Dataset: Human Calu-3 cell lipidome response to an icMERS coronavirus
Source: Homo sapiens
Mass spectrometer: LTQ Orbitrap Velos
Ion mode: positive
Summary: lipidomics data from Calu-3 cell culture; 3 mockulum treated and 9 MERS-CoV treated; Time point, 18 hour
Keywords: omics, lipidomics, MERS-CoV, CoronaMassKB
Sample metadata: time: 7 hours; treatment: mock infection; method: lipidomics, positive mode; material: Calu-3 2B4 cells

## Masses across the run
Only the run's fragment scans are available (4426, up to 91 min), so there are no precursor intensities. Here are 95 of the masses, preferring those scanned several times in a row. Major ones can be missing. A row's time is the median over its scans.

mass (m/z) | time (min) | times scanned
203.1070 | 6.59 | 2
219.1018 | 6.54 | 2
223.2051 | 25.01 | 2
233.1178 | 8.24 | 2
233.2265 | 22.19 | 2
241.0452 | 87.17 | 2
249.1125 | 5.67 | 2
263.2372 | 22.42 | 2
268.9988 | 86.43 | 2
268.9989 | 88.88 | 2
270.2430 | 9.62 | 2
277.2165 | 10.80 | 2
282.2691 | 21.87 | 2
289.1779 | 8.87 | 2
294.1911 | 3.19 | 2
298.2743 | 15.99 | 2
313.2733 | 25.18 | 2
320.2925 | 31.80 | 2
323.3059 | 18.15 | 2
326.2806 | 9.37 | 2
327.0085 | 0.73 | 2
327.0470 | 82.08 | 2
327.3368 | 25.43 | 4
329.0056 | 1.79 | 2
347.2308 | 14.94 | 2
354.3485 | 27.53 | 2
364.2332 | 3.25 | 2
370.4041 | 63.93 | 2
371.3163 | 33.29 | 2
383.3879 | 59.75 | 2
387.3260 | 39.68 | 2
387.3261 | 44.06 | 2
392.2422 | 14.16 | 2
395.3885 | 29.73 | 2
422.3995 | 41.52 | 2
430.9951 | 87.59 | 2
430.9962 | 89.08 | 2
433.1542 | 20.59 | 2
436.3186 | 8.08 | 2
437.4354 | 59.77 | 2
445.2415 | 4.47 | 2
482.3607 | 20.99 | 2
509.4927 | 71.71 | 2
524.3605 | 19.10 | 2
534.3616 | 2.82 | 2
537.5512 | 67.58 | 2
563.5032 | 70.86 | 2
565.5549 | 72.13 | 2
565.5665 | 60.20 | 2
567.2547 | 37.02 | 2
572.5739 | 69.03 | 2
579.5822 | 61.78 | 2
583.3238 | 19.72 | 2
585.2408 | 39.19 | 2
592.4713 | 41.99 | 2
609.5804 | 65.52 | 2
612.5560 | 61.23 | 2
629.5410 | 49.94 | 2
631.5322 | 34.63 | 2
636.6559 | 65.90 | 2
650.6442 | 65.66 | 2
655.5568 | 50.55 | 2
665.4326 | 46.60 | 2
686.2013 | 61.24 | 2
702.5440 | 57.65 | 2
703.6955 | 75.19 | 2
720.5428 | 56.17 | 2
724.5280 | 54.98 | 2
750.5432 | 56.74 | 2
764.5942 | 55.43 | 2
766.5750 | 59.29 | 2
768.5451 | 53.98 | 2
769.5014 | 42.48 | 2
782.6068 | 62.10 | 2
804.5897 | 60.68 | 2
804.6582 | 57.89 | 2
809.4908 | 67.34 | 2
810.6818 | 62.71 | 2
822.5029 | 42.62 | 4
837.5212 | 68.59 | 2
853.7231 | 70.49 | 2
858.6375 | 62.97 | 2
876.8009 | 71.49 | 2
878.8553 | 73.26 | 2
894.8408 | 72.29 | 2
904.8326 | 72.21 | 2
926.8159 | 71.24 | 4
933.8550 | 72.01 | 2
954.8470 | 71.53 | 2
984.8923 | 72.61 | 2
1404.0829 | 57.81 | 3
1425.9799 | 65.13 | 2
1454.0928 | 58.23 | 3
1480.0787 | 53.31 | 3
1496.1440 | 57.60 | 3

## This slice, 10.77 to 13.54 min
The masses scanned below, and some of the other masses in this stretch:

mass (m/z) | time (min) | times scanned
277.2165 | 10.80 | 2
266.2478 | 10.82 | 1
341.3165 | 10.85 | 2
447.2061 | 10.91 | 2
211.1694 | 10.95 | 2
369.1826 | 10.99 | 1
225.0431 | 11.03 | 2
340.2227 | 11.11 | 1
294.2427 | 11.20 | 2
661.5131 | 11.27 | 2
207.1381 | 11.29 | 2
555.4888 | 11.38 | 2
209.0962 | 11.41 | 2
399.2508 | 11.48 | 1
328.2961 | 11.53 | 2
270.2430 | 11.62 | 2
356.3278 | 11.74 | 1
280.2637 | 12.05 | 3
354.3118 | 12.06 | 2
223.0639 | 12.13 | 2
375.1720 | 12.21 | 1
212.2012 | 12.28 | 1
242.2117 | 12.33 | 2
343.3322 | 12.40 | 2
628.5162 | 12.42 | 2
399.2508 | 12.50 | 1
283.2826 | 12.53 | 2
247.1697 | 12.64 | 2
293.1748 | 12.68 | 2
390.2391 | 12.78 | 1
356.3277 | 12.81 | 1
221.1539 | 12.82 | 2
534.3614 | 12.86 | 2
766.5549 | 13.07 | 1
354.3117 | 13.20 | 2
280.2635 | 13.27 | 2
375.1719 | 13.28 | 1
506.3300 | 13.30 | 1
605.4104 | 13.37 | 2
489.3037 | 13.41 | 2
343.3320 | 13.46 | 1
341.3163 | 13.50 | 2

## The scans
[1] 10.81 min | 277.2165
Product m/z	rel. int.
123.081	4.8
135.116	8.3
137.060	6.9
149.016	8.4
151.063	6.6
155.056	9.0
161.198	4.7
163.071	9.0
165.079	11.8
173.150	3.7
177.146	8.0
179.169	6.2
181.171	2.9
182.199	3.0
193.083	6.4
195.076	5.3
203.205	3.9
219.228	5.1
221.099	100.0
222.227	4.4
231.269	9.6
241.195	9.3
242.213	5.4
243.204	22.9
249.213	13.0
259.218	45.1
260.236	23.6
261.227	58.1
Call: Best ion formula, uncertain: C18H29O2+. Much of the strong signal is not assigned to this ion.

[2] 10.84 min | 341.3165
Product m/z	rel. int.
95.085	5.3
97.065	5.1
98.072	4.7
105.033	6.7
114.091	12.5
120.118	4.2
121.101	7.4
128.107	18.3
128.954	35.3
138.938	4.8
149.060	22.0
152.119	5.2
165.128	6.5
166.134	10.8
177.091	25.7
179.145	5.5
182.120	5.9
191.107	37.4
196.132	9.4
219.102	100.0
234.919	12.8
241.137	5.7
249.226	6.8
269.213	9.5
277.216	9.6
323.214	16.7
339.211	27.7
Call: Fragments with one fitting formula: 128.107 C7H14NO+, 121.101 C9H13+, 114.091 C6H12NO+, 97.065 C6H9O+, 95.085 C7H11+.

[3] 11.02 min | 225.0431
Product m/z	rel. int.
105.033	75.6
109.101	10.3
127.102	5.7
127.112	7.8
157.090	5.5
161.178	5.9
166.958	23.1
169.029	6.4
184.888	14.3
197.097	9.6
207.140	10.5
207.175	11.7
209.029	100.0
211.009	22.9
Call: No confident match or formula.

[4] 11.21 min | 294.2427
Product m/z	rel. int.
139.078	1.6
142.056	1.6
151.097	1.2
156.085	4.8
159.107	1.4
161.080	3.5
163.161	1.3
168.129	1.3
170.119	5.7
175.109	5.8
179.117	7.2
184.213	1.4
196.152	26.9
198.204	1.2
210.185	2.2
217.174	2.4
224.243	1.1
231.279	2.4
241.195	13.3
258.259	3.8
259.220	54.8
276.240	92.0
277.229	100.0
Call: The ion is C18H32NO2+. A better scan would help confirm this. Much of the strong signal is not assigned to this ion.

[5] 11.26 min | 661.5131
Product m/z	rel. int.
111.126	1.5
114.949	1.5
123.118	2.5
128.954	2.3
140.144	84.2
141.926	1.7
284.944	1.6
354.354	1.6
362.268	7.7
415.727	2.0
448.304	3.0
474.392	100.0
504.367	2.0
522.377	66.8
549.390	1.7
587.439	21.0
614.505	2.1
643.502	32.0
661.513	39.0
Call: Candidate ion formulas, none certain: C37H70N2NaO6+ 0.17. Precursor loses H2O to 643.502. Fragments with one fitting formula: 140.144 C9H18N+.

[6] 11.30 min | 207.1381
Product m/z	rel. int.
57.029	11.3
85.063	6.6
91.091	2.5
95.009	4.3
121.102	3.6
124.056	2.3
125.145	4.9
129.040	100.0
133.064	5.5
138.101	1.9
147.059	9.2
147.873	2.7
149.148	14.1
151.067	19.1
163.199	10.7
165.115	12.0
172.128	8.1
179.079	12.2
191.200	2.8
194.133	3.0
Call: The ion is C13H19O2+. A better scan would help confirm this. Much of the strong signal is not assigned to this ion.

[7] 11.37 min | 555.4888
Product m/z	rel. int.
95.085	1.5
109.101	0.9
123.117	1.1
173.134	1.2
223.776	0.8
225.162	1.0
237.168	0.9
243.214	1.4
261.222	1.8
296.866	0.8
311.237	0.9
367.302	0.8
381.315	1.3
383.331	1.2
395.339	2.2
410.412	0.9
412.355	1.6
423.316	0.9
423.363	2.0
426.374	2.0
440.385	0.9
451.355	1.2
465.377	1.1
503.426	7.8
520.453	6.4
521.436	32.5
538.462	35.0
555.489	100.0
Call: [M+H]+ of C36H62N2O2; a weak lead is N-[2-(5-hydroxy-1H-indol-3-yl)ethyl]hexacosanamide, CCCCCCCCCCCCCCCCCCCCCCCCCC(=O)NCCc1c[nH]c2ccc(O)cc12 or something close to it. A better scan would help confirm this. (p = 0.50).
Ranked candidates for C36H62N2O2 [M+H]+:
N-[2-(5-hydroxy-1H-indol-3-yl)ethyl]hexacosanamide, CCCCCCCCCCCCCCCCCCCCCCCCCC(=O)NCCc1c[nH]c2ccc(O)cc12 (0.31)
none of these (0.69)
Peaks:
95.085 C7H11+
261.222 C18H29O+
423.363 C30H47O+
426.374 C29H48NO+
520.453 C36H58NO+
538.462 C36H60NO2+
555.489 C36H63N2O2+ (precursor)

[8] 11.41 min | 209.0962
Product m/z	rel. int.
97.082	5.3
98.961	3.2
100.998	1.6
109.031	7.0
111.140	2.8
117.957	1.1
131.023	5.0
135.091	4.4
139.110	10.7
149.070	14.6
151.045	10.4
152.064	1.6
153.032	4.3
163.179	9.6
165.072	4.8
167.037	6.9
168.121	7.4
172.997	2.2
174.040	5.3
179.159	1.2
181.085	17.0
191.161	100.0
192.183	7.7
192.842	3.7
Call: The ion is C15H13O+. A better scan would help confirm this. Much of the strong signal is not assigned to this ion.

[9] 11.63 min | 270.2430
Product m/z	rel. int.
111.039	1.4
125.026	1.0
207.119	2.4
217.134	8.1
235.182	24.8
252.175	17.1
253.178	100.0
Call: Best ion formula, uncertain: C16H32NO2+. Much of the strong signal is not assigned to this ion.

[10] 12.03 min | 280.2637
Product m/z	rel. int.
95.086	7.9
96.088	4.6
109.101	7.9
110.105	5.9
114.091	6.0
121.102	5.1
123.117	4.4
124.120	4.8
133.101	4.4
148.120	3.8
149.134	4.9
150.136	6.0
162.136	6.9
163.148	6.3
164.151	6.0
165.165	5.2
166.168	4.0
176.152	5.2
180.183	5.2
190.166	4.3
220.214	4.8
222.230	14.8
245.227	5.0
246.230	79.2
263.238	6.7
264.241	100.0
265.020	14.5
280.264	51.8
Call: The ion is C18H34NO+. A better scan would help confirm this. Much of the strong signal is not assigned to this ion.

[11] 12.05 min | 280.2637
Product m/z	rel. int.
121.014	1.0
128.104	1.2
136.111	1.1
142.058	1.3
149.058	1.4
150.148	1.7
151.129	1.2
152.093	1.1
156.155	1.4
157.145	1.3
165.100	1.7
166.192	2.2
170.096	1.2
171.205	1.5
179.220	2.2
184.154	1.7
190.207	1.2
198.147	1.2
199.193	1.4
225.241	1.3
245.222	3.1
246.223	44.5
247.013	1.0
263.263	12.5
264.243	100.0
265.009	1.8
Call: The ion is C18H34NO+. A better scan would help confirm this.

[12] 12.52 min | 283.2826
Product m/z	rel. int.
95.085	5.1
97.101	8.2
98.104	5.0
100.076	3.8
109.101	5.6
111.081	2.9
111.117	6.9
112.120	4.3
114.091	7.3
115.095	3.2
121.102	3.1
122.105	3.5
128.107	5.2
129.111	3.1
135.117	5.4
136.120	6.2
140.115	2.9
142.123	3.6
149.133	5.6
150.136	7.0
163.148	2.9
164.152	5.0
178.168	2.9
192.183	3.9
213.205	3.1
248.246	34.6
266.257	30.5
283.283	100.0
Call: The ion is C18H36NO+. The selected precursor is its M+1 isotope peak.

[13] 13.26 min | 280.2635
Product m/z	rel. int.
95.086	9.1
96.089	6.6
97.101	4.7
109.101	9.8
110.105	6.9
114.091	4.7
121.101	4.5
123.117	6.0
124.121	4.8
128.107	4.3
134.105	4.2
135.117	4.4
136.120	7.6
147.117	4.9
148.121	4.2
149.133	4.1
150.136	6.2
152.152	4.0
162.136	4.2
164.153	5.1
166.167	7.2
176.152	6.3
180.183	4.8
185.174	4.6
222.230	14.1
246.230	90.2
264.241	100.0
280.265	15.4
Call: The ion is C18H34NO+. A better scan would help confirm this. Much of the strong signal is not assigned to this ion.

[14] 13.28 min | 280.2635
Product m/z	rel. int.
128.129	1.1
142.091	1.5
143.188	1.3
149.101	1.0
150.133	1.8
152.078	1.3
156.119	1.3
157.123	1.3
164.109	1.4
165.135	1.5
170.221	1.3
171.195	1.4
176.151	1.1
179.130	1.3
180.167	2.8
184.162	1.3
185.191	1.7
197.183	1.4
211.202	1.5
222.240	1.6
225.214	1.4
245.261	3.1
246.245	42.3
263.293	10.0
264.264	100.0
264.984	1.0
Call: The ion is C18H34NO+. A better scan would help confirm this. Much of the strong signal is not assigned to this ion.

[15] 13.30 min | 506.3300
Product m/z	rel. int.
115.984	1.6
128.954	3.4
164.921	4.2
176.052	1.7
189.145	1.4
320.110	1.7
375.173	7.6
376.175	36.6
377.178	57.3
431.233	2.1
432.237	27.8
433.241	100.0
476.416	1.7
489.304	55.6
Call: Candidate ion formulas, none certain: C29H48NO4S+ 0.51; C23H49NNaO9+ 0.12. Assuming C29H48NO4S+: peaks explained: 489.304 C29H45O4S+, 433.241 C25H37O4S+, 377.178 C21H29O4S+. Precursor loses NH3 to 489.304.

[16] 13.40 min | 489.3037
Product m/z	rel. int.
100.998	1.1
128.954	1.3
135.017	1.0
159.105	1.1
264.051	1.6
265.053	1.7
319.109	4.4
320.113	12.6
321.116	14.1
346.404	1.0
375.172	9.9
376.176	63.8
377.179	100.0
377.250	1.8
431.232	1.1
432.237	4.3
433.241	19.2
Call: Best ion formula, uncertain: C29H44O4P+. The selected precursor is its M+2 isotope peak.

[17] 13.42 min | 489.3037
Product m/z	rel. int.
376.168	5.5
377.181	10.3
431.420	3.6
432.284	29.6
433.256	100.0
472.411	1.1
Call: Best ion formula, uncertain: C29H44O4P+. The selected precursor is its M+2 isotope peak.

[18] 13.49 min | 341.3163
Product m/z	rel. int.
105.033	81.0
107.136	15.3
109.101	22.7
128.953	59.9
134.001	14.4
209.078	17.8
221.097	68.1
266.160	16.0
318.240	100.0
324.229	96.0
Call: Best ion formula, uncertain: C20H41N2O2+. A better scan would help confirm this.

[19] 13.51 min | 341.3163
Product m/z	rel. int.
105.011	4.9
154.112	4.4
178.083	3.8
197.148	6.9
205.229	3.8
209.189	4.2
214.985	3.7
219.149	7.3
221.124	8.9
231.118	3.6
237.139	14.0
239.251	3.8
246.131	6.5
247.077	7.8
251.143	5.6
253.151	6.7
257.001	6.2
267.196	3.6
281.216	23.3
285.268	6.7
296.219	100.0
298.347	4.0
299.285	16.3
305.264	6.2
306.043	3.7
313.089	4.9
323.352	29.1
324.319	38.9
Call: Best ion formula, uncertain: C20H41N2O2+. A better scan would help confirm this. Much of the strong signal is not assigned to this ion.

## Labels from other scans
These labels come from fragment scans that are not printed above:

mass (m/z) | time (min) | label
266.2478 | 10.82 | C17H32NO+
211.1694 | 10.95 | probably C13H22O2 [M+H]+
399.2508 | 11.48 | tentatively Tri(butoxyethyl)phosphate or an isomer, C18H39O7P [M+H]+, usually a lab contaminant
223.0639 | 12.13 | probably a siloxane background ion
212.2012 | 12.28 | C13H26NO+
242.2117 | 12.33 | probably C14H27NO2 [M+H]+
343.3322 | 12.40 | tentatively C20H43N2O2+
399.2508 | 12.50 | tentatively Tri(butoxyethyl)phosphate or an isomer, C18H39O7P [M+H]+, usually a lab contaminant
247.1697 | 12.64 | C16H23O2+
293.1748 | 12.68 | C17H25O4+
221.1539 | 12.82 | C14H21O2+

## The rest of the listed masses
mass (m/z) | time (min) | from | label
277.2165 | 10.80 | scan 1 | tentatively C18H29O2+ (the spectrum may be mixed)
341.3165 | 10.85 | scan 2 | not assigned
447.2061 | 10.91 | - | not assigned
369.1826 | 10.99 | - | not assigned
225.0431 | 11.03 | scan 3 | not assigned
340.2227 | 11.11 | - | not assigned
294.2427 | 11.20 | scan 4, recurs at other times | probably C18H32NO2+ (the spectrum may be mixed) (perhaps background, or a peak's tail)
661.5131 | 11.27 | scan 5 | not assigned
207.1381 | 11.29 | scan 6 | probably C13H19O2+ (the spectrum may be mixed)
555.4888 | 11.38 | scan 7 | tentatively N-[2-(5-hydroxy-1H-indol-3-yl)ethyl]hexacosanamide or an isomer, C36H62N2O2 [M+H]+
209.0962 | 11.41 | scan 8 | probably C15H13O+ (the spectrum may be mixed)
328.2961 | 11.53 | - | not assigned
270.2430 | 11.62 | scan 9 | tentatively C16H32NO2+ (the spectrum may be mixed)
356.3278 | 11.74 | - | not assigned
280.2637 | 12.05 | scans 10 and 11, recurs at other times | probably C18H34NO+ (the spectrum may be mixed) (perhaps background, or a peak's tail)
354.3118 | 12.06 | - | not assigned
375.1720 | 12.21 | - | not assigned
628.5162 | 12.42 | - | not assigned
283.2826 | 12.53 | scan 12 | perhaps an isotope peak of C18H36NO+
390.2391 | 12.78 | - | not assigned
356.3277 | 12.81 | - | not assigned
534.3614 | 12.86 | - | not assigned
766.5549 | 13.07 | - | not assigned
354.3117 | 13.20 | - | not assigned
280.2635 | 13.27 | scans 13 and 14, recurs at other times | probably C18H34NO+ (the spectrum may be mixed) (perhaps background, or a peak's tail)
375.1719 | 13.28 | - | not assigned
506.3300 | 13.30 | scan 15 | not assigned
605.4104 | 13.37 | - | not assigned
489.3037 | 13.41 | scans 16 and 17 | perhaps an isotope peak of C29H44O4P+
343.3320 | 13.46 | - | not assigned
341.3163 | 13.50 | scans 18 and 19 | tentatively C20H41N2O2+